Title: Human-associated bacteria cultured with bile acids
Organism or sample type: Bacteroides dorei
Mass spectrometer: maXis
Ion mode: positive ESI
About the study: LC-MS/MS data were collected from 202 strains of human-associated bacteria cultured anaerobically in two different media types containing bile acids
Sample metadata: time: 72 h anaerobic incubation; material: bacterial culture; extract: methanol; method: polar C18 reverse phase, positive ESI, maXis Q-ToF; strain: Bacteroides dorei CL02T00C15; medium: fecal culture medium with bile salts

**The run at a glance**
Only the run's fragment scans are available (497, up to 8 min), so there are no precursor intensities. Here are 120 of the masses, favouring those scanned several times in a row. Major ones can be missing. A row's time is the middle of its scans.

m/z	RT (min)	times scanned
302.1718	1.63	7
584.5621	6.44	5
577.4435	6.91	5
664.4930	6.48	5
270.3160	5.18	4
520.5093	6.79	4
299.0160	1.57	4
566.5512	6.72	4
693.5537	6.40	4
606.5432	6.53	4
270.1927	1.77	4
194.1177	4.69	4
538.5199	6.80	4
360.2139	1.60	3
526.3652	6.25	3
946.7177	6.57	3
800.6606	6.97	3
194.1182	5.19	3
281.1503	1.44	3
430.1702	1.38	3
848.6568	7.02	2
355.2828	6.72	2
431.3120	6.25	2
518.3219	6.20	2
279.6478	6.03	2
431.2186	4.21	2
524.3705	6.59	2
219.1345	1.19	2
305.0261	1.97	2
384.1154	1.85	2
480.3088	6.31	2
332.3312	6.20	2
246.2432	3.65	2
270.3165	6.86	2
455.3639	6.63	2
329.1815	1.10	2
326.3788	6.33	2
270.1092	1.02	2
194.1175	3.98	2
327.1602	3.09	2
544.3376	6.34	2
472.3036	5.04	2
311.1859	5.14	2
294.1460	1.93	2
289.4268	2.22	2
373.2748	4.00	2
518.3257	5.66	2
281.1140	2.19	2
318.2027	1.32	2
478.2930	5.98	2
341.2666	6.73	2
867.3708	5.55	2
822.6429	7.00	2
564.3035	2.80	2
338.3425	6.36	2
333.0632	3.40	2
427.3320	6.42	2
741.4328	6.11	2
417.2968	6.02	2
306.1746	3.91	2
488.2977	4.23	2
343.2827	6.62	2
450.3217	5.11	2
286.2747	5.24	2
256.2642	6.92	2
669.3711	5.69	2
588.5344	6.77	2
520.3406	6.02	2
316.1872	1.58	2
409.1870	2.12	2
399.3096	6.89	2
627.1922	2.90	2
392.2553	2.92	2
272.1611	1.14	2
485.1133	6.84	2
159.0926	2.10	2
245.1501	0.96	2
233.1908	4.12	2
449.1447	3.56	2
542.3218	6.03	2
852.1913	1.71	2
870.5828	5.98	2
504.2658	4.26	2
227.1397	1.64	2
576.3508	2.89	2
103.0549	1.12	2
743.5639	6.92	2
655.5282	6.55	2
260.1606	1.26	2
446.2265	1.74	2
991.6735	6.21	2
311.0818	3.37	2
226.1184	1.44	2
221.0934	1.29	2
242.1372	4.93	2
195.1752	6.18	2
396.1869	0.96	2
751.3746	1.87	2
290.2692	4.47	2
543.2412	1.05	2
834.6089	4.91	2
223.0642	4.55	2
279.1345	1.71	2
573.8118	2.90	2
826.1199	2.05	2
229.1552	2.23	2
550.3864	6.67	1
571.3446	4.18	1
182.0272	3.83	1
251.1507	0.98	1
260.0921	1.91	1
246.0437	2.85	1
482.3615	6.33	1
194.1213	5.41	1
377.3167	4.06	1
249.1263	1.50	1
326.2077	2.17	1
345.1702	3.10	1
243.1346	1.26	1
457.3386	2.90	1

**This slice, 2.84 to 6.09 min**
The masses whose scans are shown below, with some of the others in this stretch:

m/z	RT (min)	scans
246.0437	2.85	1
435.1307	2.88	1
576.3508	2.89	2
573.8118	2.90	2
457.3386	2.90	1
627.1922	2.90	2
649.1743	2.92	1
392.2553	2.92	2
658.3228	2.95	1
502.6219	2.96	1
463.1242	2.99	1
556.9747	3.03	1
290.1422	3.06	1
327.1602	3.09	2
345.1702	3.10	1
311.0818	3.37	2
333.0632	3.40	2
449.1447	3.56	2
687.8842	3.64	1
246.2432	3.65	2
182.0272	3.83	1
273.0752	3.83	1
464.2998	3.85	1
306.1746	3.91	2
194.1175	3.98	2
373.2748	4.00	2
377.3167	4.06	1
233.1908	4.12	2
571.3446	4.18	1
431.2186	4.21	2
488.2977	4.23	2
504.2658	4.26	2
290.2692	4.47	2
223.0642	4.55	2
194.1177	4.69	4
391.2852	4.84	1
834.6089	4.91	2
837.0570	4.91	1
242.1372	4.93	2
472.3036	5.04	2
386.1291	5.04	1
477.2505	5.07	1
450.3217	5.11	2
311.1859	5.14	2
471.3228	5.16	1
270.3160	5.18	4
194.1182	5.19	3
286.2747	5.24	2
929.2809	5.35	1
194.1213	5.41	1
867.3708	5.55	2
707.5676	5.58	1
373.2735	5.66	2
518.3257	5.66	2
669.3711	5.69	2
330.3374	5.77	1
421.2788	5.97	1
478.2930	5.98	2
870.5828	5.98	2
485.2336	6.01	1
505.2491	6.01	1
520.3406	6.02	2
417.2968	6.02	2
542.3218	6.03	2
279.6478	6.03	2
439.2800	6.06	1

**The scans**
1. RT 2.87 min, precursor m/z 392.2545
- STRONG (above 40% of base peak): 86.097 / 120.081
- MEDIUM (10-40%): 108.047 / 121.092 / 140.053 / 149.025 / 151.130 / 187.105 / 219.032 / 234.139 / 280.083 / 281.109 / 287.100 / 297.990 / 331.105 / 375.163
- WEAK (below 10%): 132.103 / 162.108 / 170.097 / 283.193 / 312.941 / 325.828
C21H34N3O4+; most likely C21H33N3O4 as [M+H]+. No structure assigned.
Annotated peaks: 86.097 C5H12N+ | 120.081 C8H10N+ | 132.103 C6H14NO2+ | 149.025 C8H5O3+ | 170.097 C12H12N+ | 283.193 C16H27O4+ (loss of C5H7N3)
Candidates for C21H33N3O4 [M+H]+, with the chance of each: Ile-Phe-Leu, CCC(C)C(N)C(=O)NC(Cc1ccccc1)C(=O)NC(CC(C)C)C(=O)O 0.08 | Leu-Phe-Leu, CC(C)CC(N)C(=O)NC(Cc1ccccc1)C(=O)NC(CC(C)C)C(=O)O 0.06 | Ile-Phe-Ile, CCC(C)C(N)C(=O)NC(Cc1ccccc1)C(=O)NC(C(=O)O)C(C)CC 0.05 | Leu-Leu-Phe, CC(C)CC(N)C(=O)NC(CC(C)C)C(=O)NC(Cc1ccccc1)C(=O)O 0.05 | Leu-Phe-Ile, CCC(C)C(NC(=O)C(Cc1ccccc1)NC(=O)C(N)CC(C)C)C(=O)O 0.04 | none of these 0.72

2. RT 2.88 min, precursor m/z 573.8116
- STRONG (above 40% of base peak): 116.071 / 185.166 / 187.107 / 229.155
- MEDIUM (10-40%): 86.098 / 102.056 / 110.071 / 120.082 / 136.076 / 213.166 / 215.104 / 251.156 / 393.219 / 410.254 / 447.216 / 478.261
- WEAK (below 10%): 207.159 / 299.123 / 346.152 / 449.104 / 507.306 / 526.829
Low-mass fragments fit 116.071 C5H10NO2+, 110.071 C5H8N3+, 102.056 C4H8NO2+. Possible markers: 110.071 (histidine immonium).

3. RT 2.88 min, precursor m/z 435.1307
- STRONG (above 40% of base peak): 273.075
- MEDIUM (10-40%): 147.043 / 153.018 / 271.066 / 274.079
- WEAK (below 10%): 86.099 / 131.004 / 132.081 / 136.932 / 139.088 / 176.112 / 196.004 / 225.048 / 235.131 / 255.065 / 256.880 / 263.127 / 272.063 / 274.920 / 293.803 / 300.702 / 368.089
[M+H]+ of C21H22O10; a weak lead is naringenin-7-O-glucoside, O=C1CC(c2ccc(O)cc2)Oc2cc(OC3OC(CO)C(O)C(O)C3O)cc(O)c21 or something close to it. Class: Flavonoids.
Annotated peaks: 153.018 C7H5O4+ | 255.065 C15H11O4+ (loss of C6H12O6) | 271.066 C8H15O10+ (loss of C13H8) | 273.075 C15H13O5+ (loss of C6H10O5)
Candidates for C21H22O10 [M+H]+, with the chance of each: naringenin-7-O-glucoside, O=C1CC(c2ccc(O)cc2)Oc2cc(OC3OC(CO)C(O)C(O)C3O)cc(O)c21 0.10 | Isosalipurposide, O=C(C=Cc1ccc(O)cc1)c1c(O)cc(O)cc1OC1OC(CO)C(O)C(O)C1O 0.07 | none of these 0.83

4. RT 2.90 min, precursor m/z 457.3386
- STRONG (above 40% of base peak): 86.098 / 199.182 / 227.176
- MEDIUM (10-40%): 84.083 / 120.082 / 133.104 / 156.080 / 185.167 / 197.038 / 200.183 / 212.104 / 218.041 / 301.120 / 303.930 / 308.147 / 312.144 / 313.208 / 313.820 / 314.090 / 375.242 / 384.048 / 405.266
Tentative composition C23H45N4O5+. Some main peaks are unassigned, so the spectrum may be mixed.

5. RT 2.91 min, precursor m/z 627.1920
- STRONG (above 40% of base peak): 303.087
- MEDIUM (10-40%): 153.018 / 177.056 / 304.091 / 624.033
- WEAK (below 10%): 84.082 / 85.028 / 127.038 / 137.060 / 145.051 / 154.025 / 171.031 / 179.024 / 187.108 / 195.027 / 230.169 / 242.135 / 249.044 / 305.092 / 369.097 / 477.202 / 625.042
C28H35O16+; most likely C28H34O16 as [M+H]+. No structure assigned.
Annotated peaks: 85.028 C4H5O2+ | 145.051 C6H9O4+ | 153.018 C7H5O4+ | 177.056 C10H9O3+ | 303.087 C16H15O6+ | 369.097 C20H17O7+

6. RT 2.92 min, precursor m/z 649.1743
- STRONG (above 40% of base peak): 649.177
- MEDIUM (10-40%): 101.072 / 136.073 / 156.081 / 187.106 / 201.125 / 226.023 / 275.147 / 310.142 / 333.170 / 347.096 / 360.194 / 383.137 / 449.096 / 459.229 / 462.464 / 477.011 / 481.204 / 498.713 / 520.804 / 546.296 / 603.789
Comes out with scan 5, and together they fit one molecule, C28H34O16, as [M+H]+ there and [M+Na]+ here. The ion is then C28H34NaO16+.

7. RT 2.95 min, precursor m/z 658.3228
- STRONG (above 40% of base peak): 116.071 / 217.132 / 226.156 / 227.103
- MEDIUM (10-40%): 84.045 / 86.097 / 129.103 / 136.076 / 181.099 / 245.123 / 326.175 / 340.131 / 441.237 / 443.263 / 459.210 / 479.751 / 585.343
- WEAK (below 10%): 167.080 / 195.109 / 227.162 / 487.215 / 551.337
Low-mass fragments fit 129.103 C6H13N2O+, 116.071 C5H10NO2+, 86.097 C5H12N+, 84.045 C4H6NO+.

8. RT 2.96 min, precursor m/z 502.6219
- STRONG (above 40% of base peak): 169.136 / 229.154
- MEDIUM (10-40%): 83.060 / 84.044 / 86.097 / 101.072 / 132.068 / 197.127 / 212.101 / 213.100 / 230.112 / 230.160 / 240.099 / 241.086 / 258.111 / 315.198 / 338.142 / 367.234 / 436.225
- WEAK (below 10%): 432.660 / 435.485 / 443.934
Low-mass fragments fit 101.072 C4H9N2O+, 86.097 C5H12N+, 84.044 C4H6NO+. Possible markers: 86.097 (leucine or isoleucine immonium), 84.044 (glutamate or glutamine fragment).

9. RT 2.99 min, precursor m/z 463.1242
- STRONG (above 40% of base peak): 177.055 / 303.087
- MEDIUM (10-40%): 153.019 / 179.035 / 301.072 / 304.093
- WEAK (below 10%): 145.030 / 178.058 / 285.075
Composition C22H23O11+; not identified further. Class: Flavonoids.
Annotated peaks: 153.019 C7H5O4+ | 177.055 C10H9O3+ | 179.035 C9H7O4+ | 285.075 C16H13O5+ (loss of C6H10O6) | 301.072 C16H13O6+ (loss of C6H10O5) | 303.087 C16H15O6+ (loss of C6H8O5)

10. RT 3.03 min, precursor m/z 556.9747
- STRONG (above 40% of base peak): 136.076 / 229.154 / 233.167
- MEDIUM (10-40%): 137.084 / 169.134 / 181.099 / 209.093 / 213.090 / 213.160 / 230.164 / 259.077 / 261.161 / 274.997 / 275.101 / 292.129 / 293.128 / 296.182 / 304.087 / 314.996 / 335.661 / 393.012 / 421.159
No confident match or formula.

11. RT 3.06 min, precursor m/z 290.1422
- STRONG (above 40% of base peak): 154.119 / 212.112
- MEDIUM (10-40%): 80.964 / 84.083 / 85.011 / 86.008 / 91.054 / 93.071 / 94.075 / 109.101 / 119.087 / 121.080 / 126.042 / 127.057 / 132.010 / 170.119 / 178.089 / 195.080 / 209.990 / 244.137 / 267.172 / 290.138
Tentative composition C13H24NO4S+.
Annotated peaks: 80.964 HO3S+ | 85.011 C4H5S+ | 91.054 C7H7+ | 93.071 C7H9+ (loss of C6H15NO4S) | 109.101 C8H13+ (loss of C5H11NO4S) | 119.087 C9H11+ | 170.119 C9H16NO2+ (loss of C4H8O2S) | 212.112 C11H18NOS+ (loss of C2H6O3) | 244.137 C12H22NO2S+ (loss of CH2O2)

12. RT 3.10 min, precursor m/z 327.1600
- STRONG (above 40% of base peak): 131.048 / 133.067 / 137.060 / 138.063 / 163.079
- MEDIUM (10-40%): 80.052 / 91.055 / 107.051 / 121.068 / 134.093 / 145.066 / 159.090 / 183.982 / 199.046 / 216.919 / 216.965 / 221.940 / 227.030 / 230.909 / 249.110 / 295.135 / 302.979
Composition C20H23O4+; not identified further. Some main peaks are unassigned, so the spectrum may be mixed.

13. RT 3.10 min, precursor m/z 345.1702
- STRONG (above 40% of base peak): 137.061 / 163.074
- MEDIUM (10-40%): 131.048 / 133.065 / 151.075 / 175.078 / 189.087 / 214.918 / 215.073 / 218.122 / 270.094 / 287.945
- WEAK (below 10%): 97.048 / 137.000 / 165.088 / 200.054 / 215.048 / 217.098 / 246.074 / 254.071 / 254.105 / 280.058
Composition C20H25O5+; not identified further.

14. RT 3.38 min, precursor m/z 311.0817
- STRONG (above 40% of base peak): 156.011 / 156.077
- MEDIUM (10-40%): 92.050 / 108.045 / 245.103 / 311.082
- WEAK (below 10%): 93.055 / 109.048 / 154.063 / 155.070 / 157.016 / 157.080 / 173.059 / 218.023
Likely Sulfadimethoxine, COc1cc(NS(=O)(=O)c2ccc(N)cc2)nc(OC)n1 (C12H14N4O4S, [M+H]+). Class: Benzene and substituted derivatives.
Annotated peaks: 92.050 C6H6N+ | 108.045 C6H6NO+ | 155.070 C8H11O3+ (loss of C4H4N4OS) | 156.011 C6H6NO2S+ (loss of C6H9N3O2) | 156.077 C6H10N3O2+ (loss of C6H5NO2S) | 218.023 C6H8N3O4S+ (loss of C6H7N) | 245.103 C12H13N4O2+ (loss of H2O2S) | 311.082 precursor
Candidates for C12H14N4O4S [M+H]+, with the chance of each: Sulfadimethoxine, COc1cc(NS(=O)(=O)c2ccc(N)cc2)nc(OC)n1 0.79 | sulphamoprine, COc1cc(OC)nc(NS(=O)(=O)c2ccc(N)cc2)n1 0.09 | Sulfadoxine, COc1ncnc(NS(=O)(=O)c2ccc(N)cc2)c1OC 0.05 | none of these 0.07

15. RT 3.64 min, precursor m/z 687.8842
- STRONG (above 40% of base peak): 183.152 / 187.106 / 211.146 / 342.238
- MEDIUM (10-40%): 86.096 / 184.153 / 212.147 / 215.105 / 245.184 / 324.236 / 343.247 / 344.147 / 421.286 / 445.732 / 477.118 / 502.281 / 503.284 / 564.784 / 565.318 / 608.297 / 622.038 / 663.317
Low-mass fragments fit 86.096 C5H12N+. Possible markers: 86.096 (leucine or isoleucine immonium).

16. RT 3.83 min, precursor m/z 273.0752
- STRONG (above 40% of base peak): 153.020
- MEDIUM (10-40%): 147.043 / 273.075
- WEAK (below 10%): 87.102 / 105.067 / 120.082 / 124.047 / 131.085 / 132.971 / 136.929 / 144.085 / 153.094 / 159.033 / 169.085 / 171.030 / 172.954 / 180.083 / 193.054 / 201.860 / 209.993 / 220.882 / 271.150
Composition C15H13O5+; not identified further.
Annotated peaks: 153.020 C7H5O4+ (loss of C8H8O) | 171.030 C7H7O5+ (loss of C8H6) | 273.075 precursor

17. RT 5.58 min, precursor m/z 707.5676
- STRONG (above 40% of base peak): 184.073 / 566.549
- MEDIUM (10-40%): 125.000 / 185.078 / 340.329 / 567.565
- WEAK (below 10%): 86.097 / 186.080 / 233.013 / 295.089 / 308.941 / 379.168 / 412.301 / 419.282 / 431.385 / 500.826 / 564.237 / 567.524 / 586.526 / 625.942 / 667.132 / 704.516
Precursor loses C2H8NO4P to 566.549. Low-mass fragments fit 86.097 C5H12N+.

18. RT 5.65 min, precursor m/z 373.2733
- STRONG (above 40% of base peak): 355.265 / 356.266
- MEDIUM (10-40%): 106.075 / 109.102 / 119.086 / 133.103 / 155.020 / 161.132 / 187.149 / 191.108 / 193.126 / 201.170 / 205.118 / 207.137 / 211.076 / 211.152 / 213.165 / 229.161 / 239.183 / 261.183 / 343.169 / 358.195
Composition C24H37O3+; not identified further. Some main peaks are unassigned, so the spectrum may be mixed.

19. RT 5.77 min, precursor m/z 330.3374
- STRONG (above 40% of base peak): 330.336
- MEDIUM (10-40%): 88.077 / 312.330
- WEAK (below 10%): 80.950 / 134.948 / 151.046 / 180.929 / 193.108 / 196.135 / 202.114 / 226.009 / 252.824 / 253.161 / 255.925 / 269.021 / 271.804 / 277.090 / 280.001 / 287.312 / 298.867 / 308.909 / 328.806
Composition C20H44NO2+; not identified further.

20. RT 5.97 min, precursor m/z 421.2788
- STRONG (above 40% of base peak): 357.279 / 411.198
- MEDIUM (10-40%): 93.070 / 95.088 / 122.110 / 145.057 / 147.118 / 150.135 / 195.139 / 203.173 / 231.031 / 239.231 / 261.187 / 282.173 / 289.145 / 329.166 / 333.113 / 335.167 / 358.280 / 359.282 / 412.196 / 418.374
Low-mass fragments fit 147.118 C11H15+, 93.070 C7H9+.

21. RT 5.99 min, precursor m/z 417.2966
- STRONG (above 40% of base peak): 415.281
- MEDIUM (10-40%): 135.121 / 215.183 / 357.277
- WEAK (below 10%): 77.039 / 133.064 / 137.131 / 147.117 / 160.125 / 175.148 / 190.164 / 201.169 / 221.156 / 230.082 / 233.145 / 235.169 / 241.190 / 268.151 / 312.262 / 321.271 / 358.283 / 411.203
Tentative composition C21H41N2O6+. This scan alone may not settle the call.

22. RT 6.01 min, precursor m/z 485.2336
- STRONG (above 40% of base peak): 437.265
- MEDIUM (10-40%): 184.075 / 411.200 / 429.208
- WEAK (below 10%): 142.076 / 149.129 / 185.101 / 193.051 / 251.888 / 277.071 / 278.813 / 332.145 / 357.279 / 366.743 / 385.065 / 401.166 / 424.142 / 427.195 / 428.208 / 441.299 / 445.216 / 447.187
Tentative composition C26H35FNaO6+. This scan alone may not settle the call. Some main peaks are unassigned, so the spectrum may be mixed.

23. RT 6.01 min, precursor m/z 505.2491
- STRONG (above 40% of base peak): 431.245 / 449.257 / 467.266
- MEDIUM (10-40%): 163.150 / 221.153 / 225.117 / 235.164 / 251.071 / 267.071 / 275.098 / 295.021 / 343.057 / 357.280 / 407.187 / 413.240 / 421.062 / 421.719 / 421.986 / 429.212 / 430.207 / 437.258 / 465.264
Tentative composition C25H37N4O5S+. This scan alone may not settle the call.

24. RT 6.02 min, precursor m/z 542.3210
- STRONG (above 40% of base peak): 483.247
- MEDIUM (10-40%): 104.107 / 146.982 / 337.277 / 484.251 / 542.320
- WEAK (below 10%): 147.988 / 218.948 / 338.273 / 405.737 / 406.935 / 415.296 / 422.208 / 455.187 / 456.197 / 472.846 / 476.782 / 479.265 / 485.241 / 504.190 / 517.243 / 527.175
C26H50NNaO7P+; most likely C26H50NO7P as [M+Na]+. No structure assigned. Class: Glycerophospholipids.
Annotated peaks: 104.107 C5H14NO+ | 146.982 C2H5NaO4P+ | 483.247 C23H41NaO7P+ (loss of C3H9N) | 542.320 precursor

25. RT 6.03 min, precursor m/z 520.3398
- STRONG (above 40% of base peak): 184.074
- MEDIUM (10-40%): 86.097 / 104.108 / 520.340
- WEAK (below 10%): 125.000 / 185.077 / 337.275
Appears at about the same time as scan 24, and together they fit one molecule, C26H50NO7P, as [M+Na]+ there and [M+H]+ here. Fragments are those of a lysophosphatidylcholine. Mass fits LPC 18:2, C26H50NO7P, as [M+H]+.
Annotated peaks: 86.097 C5H12N+ | 104.108 C5H14NO+ | 125.000 C2H6O4P+ | 184.074 C5H15NO4P+ | 520.340 precursor

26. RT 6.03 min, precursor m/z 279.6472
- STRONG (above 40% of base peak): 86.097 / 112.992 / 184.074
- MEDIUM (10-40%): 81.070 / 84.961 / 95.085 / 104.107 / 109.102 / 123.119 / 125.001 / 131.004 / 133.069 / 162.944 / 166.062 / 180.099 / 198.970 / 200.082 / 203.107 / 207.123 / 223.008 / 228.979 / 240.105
Not annotated.

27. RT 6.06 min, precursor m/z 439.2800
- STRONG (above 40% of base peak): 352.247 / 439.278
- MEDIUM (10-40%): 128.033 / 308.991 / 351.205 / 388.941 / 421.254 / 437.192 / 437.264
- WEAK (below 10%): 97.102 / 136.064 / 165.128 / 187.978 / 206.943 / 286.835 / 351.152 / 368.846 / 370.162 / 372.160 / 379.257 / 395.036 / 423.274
Tentative composition C21H40N2NaO6+. This scan alone may not settle the call.

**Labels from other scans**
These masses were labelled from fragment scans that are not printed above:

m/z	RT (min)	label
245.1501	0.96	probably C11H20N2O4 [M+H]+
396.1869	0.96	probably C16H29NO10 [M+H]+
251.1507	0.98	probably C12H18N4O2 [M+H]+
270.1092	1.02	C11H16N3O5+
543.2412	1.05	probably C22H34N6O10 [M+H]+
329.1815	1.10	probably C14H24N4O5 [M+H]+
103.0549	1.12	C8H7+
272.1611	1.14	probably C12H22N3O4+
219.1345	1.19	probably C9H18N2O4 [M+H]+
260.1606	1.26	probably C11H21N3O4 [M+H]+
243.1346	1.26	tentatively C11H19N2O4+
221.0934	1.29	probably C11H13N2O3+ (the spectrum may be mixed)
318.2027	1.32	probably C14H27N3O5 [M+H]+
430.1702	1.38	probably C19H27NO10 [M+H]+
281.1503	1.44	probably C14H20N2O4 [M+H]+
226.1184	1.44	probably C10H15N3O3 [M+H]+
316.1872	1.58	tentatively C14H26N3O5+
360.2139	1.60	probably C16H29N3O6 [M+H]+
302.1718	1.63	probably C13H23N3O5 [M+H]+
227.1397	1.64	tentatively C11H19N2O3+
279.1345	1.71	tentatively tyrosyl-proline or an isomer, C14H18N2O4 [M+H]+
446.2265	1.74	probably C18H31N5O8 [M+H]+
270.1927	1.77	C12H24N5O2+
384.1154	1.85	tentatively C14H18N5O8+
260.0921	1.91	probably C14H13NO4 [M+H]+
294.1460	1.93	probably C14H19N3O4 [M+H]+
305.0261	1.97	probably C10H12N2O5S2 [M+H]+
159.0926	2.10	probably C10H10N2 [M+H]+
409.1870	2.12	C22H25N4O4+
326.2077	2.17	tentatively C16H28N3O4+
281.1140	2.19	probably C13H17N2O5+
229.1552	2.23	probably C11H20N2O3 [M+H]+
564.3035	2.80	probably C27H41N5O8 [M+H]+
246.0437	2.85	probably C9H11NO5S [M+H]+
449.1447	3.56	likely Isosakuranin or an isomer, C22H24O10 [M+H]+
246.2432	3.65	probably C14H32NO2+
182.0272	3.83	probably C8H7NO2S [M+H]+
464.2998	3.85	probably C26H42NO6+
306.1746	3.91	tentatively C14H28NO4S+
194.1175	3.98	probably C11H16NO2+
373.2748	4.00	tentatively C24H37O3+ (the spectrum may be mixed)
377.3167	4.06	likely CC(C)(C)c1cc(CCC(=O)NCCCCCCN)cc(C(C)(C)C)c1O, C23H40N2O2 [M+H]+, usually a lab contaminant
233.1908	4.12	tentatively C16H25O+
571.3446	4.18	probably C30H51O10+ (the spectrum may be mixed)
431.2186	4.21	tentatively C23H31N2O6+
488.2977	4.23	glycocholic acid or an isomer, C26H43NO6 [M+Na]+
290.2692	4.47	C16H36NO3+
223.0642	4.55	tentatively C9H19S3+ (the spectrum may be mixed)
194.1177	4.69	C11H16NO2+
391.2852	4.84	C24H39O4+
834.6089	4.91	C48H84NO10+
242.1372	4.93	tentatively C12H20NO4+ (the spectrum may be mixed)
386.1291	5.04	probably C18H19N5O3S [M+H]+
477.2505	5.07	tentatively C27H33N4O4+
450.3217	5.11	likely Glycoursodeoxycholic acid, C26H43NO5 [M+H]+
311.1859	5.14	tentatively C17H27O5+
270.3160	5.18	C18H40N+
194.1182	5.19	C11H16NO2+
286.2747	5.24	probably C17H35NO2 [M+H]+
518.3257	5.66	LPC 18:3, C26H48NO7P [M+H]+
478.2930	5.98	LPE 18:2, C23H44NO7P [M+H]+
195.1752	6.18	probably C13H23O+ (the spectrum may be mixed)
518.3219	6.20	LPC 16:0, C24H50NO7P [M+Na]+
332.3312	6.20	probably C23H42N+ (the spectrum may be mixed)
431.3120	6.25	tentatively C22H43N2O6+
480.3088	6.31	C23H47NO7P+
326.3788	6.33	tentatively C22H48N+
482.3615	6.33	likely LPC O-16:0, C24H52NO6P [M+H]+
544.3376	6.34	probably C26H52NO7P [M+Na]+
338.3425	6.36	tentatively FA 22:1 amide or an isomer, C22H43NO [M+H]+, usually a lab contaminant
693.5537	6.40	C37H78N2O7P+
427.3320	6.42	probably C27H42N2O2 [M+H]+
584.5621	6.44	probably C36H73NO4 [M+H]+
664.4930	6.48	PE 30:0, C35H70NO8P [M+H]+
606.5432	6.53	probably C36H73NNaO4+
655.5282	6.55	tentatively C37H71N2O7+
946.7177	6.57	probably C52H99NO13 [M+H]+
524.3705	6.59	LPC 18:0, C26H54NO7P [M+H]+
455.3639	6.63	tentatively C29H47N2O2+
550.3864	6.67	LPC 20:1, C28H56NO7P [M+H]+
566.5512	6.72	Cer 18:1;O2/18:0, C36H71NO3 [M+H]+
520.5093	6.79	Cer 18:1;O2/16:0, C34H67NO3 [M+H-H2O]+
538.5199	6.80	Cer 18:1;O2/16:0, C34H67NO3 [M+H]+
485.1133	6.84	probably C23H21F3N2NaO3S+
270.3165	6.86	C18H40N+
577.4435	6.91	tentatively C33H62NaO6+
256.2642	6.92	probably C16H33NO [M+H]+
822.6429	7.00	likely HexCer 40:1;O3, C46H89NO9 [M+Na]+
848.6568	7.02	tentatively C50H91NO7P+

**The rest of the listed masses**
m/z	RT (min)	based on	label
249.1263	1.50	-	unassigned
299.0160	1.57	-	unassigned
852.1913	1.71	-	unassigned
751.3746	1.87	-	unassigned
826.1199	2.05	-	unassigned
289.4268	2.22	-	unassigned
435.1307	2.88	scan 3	tentatively naringenin-7-O-glucoside or an isomer, C21H22O10 [M+H]+
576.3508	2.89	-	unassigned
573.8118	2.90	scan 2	unassigned
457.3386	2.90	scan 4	tentatively C23H45N4O5+ (the spectrum may be mixed)
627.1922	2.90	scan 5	probably C28H34O16 [M+H]+
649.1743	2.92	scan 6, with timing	probably [M+Na]+ of the molecule that gives 627.1922 (C28H34O16)
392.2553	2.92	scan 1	probably C21H33N3O4 [M+H]+
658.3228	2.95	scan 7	unassigned
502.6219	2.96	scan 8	unassigned
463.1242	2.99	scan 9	C22H23O11+
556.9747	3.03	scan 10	unassigned
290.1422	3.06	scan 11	tentatively C13H24NO4S+
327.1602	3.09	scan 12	probably C20H23O4+ (the spectrum may be mixed)
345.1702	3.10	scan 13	probably C20H25O5+
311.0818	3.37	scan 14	likely Sulfadimethoxine, C12H14N4O4S [M+H]+, often an added standard
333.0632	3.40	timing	probably [M+Na]+ of the molecule that gives 311.0818 (likely Sulfadimethoxine), often an added standard
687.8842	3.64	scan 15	unassigned
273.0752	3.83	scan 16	C15H13O5+
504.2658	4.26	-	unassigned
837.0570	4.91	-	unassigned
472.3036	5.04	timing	probably [M+Na]+ of the molecule that gives 450.3217 (likely Glycoursodeoxycholic acid)
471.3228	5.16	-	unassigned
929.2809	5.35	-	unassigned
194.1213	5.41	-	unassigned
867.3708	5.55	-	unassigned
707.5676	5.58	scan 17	unassigned
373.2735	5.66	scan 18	probably C24H37O3+ (the spectrum may be mixed)
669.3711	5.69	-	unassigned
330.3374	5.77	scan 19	probably C20H44NO2+
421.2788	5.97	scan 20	unassigned
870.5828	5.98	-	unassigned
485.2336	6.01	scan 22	tentatively C26H35FNaO6+ (the spectrum may be mixed)
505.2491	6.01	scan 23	tentatively C25H37N4O5S+
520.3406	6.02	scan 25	LPC 18:2, C26H50NO7P [M+H]+
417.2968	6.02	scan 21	tentatively C21H41N2O6+
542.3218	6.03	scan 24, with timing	probably [M+Na]+ of the molecule that gives 520.3406 (LPC 18:2)
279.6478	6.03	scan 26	unassigned
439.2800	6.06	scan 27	tentatively C21H40N2NaO6+
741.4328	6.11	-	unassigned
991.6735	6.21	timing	probably [2M+H]+ of the molecule that gives 518.3219 (LPC 16:0)
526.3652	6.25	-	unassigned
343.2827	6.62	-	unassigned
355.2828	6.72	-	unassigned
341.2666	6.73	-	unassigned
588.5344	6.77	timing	probably [M+Na]+ of the molecule that gives 566.5512 (Cer 18:1;O2/18:0)
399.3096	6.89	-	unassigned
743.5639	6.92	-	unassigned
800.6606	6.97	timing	probably [M+H]+ of the molecule that gives 822.6429 (likely HexCer 40:1;O3)

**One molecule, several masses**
- At 2.90 min, 2 masses probably come from one molecule, C28H34O16: 627.1922 [M+H]+ and 649.1743 [M+Na]+.
- At 3.37 min, 2 masses probably come from one molecule, likely Sulfadimethoxine (C12H14N4O4S), often an added standard: 311.0818 [M+H]+ and 333.0632 [M+Na]+.
- At 5.11 min, 2 masses probably come from one molecule, likely Glycoursodeoxycholic acid (C26H43NO5): 450.3217 [M+H]+ and 472.3036 [M+Na]+.
- At 6.02 min, 2 masses probably come from one molecule, LPC 18:2 (C26H50NO7P): 520.3406 [M+H]+ and 542.3218 [M+Na]+.
- At 6.20 min, 2 masses probably come from one molecule, LPC 16:0 (C24H50NO7P): 518.3219 [M+Na]+ and 991.6735 [2M+H]+.
- At 6.72 min, 2 masses probably come from one molecule, Cer 18:1;O2/18:0 (C36H71NO3): 566.5512 [M+H]+ and 588.5344 [M+Na]+.
- At 7.00 min, 2 masses probably come from one molecule, likely HexCer 40:1;O3 (C46H89NO9): 822.6429 [M+Na]+ and 800.6606 [M+H]+.